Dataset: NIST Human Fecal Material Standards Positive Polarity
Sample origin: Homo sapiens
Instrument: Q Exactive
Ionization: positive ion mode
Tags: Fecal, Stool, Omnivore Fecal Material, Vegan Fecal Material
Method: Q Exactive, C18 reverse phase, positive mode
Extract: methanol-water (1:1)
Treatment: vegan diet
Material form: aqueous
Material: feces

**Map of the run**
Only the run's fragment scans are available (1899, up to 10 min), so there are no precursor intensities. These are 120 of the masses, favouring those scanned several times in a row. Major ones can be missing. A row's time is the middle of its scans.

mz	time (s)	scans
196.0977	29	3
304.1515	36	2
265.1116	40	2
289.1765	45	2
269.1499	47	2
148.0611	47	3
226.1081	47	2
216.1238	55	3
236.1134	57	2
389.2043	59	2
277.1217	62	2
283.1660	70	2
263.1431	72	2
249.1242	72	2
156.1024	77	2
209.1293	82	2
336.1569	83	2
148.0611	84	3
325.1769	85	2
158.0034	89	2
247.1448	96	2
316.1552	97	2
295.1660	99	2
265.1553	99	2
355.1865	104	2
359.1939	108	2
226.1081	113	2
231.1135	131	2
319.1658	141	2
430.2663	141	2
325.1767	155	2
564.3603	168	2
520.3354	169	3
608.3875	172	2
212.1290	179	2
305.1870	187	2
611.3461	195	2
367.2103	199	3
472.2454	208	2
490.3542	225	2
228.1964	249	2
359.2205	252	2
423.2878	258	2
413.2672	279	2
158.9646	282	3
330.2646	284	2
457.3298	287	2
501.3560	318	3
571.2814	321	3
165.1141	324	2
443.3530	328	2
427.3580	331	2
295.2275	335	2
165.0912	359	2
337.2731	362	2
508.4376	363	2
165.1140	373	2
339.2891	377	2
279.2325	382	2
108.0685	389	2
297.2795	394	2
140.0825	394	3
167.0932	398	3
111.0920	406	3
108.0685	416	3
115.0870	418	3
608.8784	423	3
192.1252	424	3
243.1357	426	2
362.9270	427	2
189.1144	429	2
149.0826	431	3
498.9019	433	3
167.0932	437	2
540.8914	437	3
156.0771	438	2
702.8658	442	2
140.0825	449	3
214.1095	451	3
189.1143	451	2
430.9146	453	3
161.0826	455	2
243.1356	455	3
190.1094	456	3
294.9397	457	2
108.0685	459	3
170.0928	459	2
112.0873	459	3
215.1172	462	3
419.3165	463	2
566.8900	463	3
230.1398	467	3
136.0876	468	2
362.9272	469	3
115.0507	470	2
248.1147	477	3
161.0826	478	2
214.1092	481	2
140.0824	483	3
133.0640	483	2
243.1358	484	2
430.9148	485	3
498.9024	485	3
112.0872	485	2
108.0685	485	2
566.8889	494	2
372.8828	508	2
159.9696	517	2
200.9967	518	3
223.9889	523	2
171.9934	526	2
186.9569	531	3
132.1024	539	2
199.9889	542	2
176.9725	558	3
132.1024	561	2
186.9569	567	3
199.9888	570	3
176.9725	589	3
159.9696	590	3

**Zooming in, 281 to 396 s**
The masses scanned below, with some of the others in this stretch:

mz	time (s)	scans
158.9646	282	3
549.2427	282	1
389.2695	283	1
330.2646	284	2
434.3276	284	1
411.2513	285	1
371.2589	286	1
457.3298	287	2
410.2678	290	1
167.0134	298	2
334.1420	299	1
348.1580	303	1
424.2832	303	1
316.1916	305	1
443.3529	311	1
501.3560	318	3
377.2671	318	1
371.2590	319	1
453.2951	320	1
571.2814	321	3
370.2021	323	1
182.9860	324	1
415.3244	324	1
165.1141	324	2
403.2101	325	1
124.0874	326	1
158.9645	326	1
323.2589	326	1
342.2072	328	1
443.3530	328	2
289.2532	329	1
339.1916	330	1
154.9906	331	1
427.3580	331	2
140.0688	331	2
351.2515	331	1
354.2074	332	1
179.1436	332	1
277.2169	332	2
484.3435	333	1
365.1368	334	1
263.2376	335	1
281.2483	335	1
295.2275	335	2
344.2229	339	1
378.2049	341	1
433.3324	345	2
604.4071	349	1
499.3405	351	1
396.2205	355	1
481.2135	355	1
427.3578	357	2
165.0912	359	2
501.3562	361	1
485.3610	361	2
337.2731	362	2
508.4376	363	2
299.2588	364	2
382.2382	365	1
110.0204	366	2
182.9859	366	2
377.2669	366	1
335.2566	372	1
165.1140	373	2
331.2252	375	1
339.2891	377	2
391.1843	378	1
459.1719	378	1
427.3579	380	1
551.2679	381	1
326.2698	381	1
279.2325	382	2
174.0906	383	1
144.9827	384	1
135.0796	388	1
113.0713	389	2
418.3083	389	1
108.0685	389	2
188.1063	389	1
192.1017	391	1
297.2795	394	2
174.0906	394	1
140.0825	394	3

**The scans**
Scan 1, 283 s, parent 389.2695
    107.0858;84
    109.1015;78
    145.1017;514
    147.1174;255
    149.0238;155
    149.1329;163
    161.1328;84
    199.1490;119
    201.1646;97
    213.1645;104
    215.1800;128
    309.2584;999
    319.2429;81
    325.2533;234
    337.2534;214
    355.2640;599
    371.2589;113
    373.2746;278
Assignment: Level 3: related to the [M+H]+ ion of methyl (3alpha)-3-hydroxy-12-oxocholan-24-oate, COC(=O)CCC(C)C1CCC2C3CCC4CC(O)CCC4(C)C3CC(=O)C12C, with -CH4 (-16.0313 Da). Likely C24H36O4, observed as [M+H]+.
Peak formulas, by exact mass: 107.0858 C8H11+; 109.1015 C8H13+; 145.1017 C11H13+; 147.1174 C11H15+; 149.1329 C11H17+; 161.1328 C12H17+; 199.1490 C15H19+; 201.1646 C15H21+; 213.1645 C16H21+; 215.1800 C16H23+; 309.2584 C23H33+ (loss of CH4O4); 371.2589 C24H35O3+ (loss of H2O)

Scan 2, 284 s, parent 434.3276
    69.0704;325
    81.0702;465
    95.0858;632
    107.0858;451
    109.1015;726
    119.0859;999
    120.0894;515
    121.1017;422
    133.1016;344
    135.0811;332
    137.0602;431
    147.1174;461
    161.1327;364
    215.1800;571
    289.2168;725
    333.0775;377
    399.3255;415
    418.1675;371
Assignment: The ion is C26H44NO4+. Estimated probability 0.99.
Peak formulas, by exact mass: 69.0704 C5H9+; 81.0702 C6H9+; 95.0858 C7H11+; 107.0858 C8H11+; 109.1015 C8H13+; 119.0859 C9H11+; 121.1017 C9H13+; 133.1016 C10H13+; 135.0811 C9H11O+; 137.0602 C8H9O2+; 147.1174 C11H15+; 161.1327 C12H17+; 215.1800 C16H23+; 289.2168 C19H29O2+

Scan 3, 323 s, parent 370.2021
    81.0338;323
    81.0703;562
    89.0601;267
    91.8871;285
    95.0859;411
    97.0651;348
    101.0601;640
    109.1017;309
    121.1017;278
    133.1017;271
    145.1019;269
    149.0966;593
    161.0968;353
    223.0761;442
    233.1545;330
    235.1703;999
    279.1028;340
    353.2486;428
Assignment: Ion formula probably C22H28NO4+. Estimated probability 0.55.
Peak formulas, by exact mass: 81.0338 C5H5O+; 81.0703 C6H9+; 95.0859 C7H11+; 97.0651 C6H9O+; 101.0601 C5H9O2+; 109.1017 C8H13+; 121.1017 C9H13+; 133.1017 C10H13+; 145.1019 C11H13+; 149.0966 C10H13O+; 161.0968 C11H13O+; 223.0761 C15H11O2+; 233.1545 C15H21O2+; 235.1703 C15H23O2+

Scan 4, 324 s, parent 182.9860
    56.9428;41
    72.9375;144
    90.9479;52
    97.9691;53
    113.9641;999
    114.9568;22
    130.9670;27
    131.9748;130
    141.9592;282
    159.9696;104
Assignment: Reads as inorganic or metal-containing ion. Estimated probability 0.80.

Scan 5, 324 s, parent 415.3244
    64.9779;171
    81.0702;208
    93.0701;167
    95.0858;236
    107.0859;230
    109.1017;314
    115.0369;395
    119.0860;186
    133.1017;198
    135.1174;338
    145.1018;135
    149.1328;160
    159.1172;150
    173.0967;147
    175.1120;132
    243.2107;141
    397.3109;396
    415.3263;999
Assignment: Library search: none. No formula scored well. Fragments with one fitting formula: 159.1172 C12H15+, 149.1328 C11H17+, 145.1018 C11H13+, 135.1174 C10H15+, 133.1017 C10H13+, 119.0860 C9H11+, 109.1017 C8H13+, 107.0859 C8H11+, 95.0858 C7H11+, 93.0701 C7H9+, 81.0702 C6H9+.

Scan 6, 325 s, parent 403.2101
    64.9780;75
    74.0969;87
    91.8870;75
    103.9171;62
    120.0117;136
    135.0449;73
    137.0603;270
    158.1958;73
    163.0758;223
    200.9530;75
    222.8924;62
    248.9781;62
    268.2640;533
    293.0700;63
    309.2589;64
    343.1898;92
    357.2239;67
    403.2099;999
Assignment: Ion C21H32NaO6+, likely [M+Na]+ of C21H32O6; structure open.

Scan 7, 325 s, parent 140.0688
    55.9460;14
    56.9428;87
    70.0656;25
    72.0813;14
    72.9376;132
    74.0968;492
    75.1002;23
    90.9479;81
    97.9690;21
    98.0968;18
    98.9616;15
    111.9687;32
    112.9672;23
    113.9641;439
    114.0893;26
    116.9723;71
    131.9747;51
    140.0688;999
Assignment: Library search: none. No formula scored well. Fragments with one fitting formula: 70.0656 C4H8N+.

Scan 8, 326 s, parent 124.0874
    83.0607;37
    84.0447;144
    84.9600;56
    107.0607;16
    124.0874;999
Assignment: Ion formula probably C6H10N3+.

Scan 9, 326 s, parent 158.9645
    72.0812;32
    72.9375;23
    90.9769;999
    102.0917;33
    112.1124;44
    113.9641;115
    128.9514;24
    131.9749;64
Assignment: Reads as salt cluster ion. Estimated probability 0.80.

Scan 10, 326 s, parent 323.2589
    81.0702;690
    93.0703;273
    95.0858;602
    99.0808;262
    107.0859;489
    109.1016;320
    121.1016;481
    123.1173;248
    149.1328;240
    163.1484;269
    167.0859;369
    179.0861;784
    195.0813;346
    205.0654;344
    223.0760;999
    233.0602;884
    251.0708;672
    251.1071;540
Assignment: The ion is C20H35O3+. Estimated probability 1.00.
Peak formulas, by exact mass: 81.0702 C6H9+; 93.0703 C7H9+; 95.0858 C7H11+; 99.0808 C6H11O+; 107.0859 C8H11+; 109.1016 C8H13+; 121.1016 C9H13+; 123.1173 C9H15+; 149.1328 C11H17+; 163.1484 C12H19+

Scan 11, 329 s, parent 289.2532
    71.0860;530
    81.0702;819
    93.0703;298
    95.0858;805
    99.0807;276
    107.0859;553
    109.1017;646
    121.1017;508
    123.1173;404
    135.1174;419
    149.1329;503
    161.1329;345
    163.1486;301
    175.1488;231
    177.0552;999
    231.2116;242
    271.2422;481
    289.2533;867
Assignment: The ion is C20H33O+. Estimated probability 1.00.
Peak formulas, by exact mass: 71.0860 C5H11+; 81.0702 C6H9+; 93.0703 C7H9+; 95.0858 C7H11+; 99.0807 C6H11O+; 107.0859 C8H11+; 109.1017 C8H13+; 121.1017 C9H13+; 123.1173 C9H15+; 135.1174 C10H15+; 149.1329 C11H17+; 161.1329 C12H17+; 163.1486 C12H19+; 175.1488 C13H19+; 231.2116 C17H27+ (loss of C3H6O); 271.2422 C20H31+ (loss of H2O); 289.2533 precursor

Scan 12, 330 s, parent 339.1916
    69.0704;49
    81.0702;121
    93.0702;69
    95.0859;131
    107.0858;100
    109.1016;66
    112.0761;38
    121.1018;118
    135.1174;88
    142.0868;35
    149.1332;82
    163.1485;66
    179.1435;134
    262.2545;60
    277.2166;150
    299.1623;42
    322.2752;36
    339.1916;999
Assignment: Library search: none. No formula scored well. Fragments with one fitting formula: 163.1485 C12H19+, 149.1332 C11H17+, 142.0868 C7H12NO2+, 135.1174 C10H15+, 121.1018 C9H13+, 112.0761 C6H10NO+, 109.1016 C8H13+, 107.0858 C8H11+, 95.0859 C7H11+, 93.0702 C7H9+, 81.0702 C6H9+, 69.0704 C5H9+.

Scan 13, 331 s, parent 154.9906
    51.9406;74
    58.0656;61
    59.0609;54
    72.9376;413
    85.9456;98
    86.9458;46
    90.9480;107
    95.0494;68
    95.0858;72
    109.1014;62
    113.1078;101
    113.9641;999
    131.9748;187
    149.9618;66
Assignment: Reads as inorganic or metal-containing ion. Estimated probability 0.80.

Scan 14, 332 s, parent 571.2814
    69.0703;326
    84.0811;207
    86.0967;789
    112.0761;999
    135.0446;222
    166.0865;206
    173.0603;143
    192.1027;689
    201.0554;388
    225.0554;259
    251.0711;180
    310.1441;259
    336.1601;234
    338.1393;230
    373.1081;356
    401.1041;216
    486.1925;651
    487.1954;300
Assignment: Ion C34H39N2O6+, likely [M+H]+ of C34H38N2O6; structure open. Estimated probability 0.99. Likely class: Benzodioxoles.
Peak formulas, by exact mass: 69.0703 C5H9+; 84.0811 C5H10N+; 86.0967 C5H12N+; 112.0761 C6H10NO+; 135.0446 C8H7O2+; 166.0865 C9H12NO2+; 173.0603 C11H9O2+; 192.1027 C11H14NO2+; 201.0554 C12H9O3+; 225.0554 C14H9O3+; 251.0711 C16H11O3+; 310.1441 C19H20NO3+; 336.1601 C21H22NO3+; 338.1393 C20H20NO4+; 373.1081 C23H17O5+; 401.1041 C24H17O6+; 486.1925 C29H28NO6+ (loss of C5H11N)
Candidates for C34H38N2O6 [M+H]+, with the chance of each: 14% O=C(C1C=CC(c2ccc3c(c2)OCO3)C(C=Cc2ccc3c(c2)OCO3)C1C(=O)N1CCCCC1)N1CCCCC1; 5% O=C(C1C=CC(c2ccc3c(c2)OCO3)C(C(=O)N2CCCCC2)C1C=Cc1ccc2c(c1)OCO2)N1CCCCC1; 3% O=C(C=CC1C(C(=O)N2CCCCC2)C(C=Cc2ccc3c(c2)OCO3)C1c1ccc2c(c1)OCO2)N1CCCCC1; 3% O=C(C=CC1C(C(=O)N2CCCCC2)C=CC(c2ccc3c(c2)OCO3)C1c1ccc2c(c1)OCO2)N1CCCCC1; 75% other

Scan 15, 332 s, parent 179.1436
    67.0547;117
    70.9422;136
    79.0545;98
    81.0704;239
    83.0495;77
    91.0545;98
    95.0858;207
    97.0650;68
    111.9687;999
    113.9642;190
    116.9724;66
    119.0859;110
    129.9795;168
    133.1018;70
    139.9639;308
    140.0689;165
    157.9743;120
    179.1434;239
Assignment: The ion is C12H19O+. Much of the strong signal is not assigned to this ion.

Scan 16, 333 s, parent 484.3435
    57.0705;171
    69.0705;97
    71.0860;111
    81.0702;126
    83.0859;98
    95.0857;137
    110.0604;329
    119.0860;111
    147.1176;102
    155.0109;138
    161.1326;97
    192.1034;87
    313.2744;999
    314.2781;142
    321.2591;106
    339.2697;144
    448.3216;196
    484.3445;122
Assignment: Ion formula probably C30H46NO4+. Estimated probability 0.84.
Peak formulas, by exact mass: 57.0705 C4H9+; 69.0705 C5H9+; 71.0860 C5H11+; 81.0702 C6H9+; 83.0859 C6H11+; 95.0857 C7H11+; 110.0604 C6H8NO+; 119.0860 C9H11+; 147.1176 C11H15+; 161.1326 C12H17+; 192.1034 C11H14NO2+; 313.2744 C19H37O3+; 321.2591 C24H33+; 339.2697 C24H35O+; 448.3216 C30H42NO2+ (loss of 2 H2O); 484.3445 precursor

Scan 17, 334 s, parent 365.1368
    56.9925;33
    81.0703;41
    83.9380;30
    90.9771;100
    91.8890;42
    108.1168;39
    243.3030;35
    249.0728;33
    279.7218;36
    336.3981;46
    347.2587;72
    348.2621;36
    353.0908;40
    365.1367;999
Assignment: The ion is C20H22NaO5+. Another ion of the same compound would help confirm this.

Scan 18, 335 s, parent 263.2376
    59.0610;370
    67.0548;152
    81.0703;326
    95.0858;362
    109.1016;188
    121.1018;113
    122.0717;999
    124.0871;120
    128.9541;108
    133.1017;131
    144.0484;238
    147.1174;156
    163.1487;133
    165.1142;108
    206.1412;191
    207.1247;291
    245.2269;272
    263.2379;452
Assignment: The ion is C18H31O+.

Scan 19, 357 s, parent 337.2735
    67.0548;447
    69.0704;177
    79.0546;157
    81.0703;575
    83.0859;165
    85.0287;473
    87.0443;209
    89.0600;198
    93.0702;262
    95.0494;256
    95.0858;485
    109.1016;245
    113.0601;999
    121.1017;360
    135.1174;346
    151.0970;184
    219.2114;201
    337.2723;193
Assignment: Ion formula probably C21H37O3+. Another ion of the same compound would help confirm this. Estimated probability 0.79.
Peak formulas, by exact mass: 67.0548 C5H7+; 69.0704 C5H9+; 79.0546 C6H7+; 81.0703 C6H9+; 83.0859 C6H11+; 85.0287 C4H5O2+; 87.0443 C4H7O2+; 93.0702 C7H9+; 95.0494 C6H7O+; 95.0858 C7H11+; 109.1016 C8H13+; 113.0601 C6H9O2+; 121.1017 C9H13+; 135.1174 C10H15+; 219.2114 C16H27+; 337.2723 precursor

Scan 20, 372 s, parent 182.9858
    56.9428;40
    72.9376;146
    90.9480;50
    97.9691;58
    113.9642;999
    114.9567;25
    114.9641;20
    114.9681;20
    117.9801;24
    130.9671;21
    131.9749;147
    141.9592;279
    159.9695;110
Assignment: Reads as inorganic or metal-containing ion. Estimated probability 0.80.

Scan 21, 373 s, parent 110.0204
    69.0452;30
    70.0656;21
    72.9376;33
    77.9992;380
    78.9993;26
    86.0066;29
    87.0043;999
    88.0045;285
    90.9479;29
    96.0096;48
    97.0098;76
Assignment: Reads as inorganic or metal-containing ion. A better scan would help confirm this. Estimated probability 0.89.

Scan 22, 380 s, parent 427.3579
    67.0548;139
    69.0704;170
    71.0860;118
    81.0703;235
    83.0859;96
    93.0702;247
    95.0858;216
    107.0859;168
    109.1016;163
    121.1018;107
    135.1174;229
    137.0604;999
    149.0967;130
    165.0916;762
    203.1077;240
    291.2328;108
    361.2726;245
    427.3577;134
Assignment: Ion formula probably C29H47O2+. Estimated probability 0.63.
Peak formulas, by exact mass: 67.0548 C5H7+; 69.0704 C5H9+; 71.0860 C5H11+; 81.0703 C6H9+; 83.0859 C6H11+; 93.0702 C7H9+; 95.0858 C7H11+; 107.0859 C8H11+; 109.1016 C8H13+; 121.1018 C9H13+; 135.1174 C10H15+; 137.0604 C8H9O2+; 149.0967 C10H13O+; 165.0916 C10H13O2+; 203.1077 C13H15O2+; 291.2328 C19H31O2+; 427.3577 precursor
Candidates for C29H46O2 [M+H]+, with the chance of each: 43% CC(C)=CCCC(C)=CCCC(C)CCCC1(C)CCc2c(C)c(O)c(C)c(C)c2O1; 4% C=CC(C(C)CCC=C(C)CCCC(C)C)C1(C)CCc2c(C)c(O)c(C)c(C)c2O1; 3% C=C(C)C1CCC(C)=CC1c1c(O)cc(CCCCCCCCCCCCC)cc1O; 50% other

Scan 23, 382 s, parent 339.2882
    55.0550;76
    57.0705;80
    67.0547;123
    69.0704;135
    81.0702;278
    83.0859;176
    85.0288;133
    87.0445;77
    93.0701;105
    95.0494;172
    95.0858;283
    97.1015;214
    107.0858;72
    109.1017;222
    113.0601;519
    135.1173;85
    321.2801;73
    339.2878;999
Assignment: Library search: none. Formula candidates: C19H40NaO3+ 0.10. Fragments with one fitting formula: 135.1173 C10H15+, 113.0601 C6H9O2+, 109.1017 C8H13+, 107.0858 C8H11+, 97.1015 C7H13+, 95.0858 C7H11+, 95.0494 C6H7O+, 93.0701 C7H9+, 87.0445 C4H7O2+, 85.0288 C4H5O2+, 83.0859 C6H11+, 81.0702 C6H9+, 69.0704 C5H9+, 67.0547 C5H7+, 57.0705 C4H9+.

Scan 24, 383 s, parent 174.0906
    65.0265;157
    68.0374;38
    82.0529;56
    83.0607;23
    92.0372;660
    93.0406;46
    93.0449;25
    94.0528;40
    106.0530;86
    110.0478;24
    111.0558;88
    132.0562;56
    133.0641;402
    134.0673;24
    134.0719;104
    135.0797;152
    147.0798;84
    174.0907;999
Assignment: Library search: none. No formula scored well. Losses from the precursor: HCN to 147.0798. Fragments with one fitting formula: 134.0719 C7H8N3+, 132.0562 C7H6N3+.

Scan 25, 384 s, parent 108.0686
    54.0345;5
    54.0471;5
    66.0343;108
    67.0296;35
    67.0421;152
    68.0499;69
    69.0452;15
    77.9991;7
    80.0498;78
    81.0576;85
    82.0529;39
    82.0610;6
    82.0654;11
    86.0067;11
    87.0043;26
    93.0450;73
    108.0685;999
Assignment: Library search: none. No formula scored well. Losses from the precursor: HCN to 81.0576. Fragments with one fitting formula: 93.0450 C5H5N2+, 80.0498 C5H6N+, 69.0452 C3H5N2+, 68.0499 C4H6N+, 67.0296 C3H3N2+, 66.0343 C4H4N+.

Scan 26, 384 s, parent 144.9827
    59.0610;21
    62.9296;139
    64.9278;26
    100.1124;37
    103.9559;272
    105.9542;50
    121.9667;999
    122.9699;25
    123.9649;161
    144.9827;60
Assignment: Reads as inorganic or metal-containing ion. Estimated probability 0.80.

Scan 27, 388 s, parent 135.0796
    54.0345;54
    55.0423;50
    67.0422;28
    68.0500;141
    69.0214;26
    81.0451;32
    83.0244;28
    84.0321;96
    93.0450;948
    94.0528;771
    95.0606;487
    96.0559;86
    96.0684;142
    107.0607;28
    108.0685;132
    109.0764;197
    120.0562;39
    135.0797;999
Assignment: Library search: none. No formula scored well. Losses from the precursor: HCN to 108.0685. Fragments with one fitting formula: 96.0559 C4H6N3+, 95.0606 C5H7N2+, 93.0450 C5H5N2+, 68.0500 C4H6N+.

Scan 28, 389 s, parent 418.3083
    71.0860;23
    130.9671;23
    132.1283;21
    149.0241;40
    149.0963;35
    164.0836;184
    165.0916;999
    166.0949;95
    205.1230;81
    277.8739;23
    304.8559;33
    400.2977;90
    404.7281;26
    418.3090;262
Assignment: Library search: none. Formula candidates: C22H45NO4P+ 0.30; C24H40N3O3+ 0.21. Fragments with one fitting formula: 165.0916 C10H13O2+.

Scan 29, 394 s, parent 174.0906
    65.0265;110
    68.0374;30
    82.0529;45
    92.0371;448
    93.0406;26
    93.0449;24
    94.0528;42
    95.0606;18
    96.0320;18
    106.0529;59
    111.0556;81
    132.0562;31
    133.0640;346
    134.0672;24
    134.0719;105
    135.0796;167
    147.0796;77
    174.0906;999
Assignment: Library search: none. No formula scored well. Losses from the precursor: HCN to 147.0796. Fragments with one fitting formula: 134.0719 C7H8N3+, 132.0562 C7H6N3+.

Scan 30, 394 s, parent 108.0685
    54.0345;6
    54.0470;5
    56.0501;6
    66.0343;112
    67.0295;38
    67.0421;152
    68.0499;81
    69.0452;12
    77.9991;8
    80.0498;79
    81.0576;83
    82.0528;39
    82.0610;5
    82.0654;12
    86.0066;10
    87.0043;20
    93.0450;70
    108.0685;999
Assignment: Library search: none. No formula scored well. Losses from the precursor: HCN to 81.0576. Fragments with one fitting formula: 93.0450 C5H5N2+, 80.0498 C5H6N+, 69.0452 C3H5N2+, 68.0499 C4H6N+, 67.0295 C3H3N2+, 66.0343 C4H4N+.

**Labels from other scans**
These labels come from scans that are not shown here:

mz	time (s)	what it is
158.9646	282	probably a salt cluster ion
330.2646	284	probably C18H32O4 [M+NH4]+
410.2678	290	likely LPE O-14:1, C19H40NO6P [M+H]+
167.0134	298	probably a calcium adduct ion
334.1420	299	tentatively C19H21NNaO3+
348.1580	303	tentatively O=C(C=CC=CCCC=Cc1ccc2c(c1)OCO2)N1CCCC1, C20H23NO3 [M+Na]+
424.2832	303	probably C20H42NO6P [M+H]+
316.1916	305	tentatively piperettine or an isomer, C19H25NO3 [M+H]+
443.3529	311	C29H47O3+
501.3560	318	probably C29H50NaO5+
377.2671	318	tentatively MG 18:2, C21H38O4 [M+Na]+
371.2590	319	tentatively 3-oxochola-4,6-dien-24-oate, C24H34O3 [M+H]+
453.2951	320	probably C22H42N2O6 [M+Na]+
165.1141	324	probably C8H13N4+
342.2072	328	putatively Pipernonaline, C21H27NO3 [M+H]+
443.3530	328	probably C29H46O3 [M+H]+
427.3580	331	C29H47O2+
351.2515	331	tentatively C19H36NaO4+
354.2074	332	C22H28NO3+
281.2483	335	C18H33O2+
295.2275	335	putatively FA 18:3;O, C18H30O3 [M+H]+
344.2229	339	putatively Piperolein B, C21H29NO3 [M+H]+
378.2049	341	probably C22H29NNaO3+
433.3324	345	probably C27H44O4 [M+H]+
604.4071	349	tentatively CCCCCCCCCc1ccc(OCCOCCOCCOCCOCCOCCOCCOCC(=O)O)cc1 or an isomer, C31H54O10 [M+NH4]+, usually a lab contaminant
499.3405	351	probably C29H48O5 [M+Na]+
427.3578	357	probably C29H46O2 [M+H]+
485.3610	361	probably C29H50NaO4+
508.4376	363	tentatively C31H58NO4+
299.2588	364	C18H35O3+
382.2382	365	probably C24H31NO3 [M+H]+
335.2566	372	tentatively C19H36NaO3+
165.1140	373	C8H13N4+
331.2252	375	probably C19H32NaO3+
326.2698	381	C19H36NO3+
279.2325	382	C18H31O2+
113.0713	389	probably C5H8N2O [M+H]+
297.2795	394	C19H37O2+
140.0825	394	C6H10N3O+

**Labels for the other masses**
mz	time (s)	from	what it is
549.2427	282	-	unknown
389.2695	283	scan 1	probably C24H36O4 [M+H]+
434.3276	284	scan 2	C26H44NO4+
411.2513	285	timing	probably [M+Na]+ of the molecule that gives 389.2695 (C24H36O4)
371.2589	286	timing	probably [M+H-H2O]+ of the molecule that gives 389.2695 (C24H36O4)
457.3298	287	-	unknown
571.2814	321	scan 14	probably C34H38N2O6 [M+H]+
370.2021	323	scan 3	tentatively C22H28NO4+
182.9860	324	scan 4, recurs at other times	probably an inorganic or metal-containing ion (perhaps background, or a peak's tail)
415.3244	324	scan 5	unknown
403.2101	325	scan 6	probably C21H32O6 [M+Na]+
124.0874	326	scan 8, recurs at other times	tentatively C6H10N3+ (perhaps background, or a peak's tail)
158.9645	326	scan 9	probably a salt cluster ion
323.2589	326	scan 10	C20H35O3+
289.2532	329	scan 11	C20H33O+
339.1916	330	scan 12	unknown
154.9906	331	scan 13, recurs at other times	probably an inorganic or metal-containing ion (perhaps background, or a peak's tail)
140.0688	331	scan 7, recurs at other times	unknown (perhaps background, or a peak's tail)
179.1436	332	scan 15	probably C12H19O+ (the spectrum may be mixed)
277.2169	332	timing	probably [M+H-H2O]+ of the molecule that gives 295.2275 (putatively FA 18:3;O)
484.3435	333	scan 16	tentatively C30H46NO4+
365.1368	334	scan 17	probably C20H22NaO5+
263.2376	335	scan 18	probably C18H31O+
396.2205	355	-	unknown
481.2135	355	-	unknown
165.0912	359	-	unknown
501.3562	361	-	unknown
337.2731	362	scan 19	tentatively C21H37O3+
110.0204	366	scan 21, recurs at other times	probably an inorganic or metal-containing ion (perhaps background, or a peak's tail)
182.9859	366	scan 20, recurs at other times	probably an inorganic or metal-containing ion (perhaps background, or a peak's tail)
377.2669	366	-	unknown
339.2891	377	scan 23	unknown
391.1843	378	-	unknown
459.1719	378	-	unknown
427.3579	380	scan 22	tentatively C29H47O2+
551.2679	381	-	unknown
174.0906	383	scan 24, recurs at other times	unknown (perhaps background, or a peak's tail)
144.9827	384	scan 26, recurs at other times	probably an inorganic or metal-containing ion (perhaps background, or a peak's tail)
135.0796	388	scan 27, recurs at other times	unknown (perhaps background, or a peak's tail)
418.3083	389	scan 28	unknown
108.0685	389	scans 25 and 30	unknown
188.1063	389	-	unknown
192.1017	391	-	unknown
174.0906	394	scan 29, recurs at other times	unknown (perhaps background, or a peak's tail)

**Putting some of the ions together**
- At 283 s, 3 masses probably come from one molecule, C24H36O4: 389.2695 [M+H]+, 411.2513 [M+Na]+ and 371.2589 [M+H-H2O]+.
- At 335 s, 2 masses probably come from one molecule, putatively FA 18:3;O (C18H30O3): 295.2275 [M+H]+ and 277.2169 [M+H-H2O]+.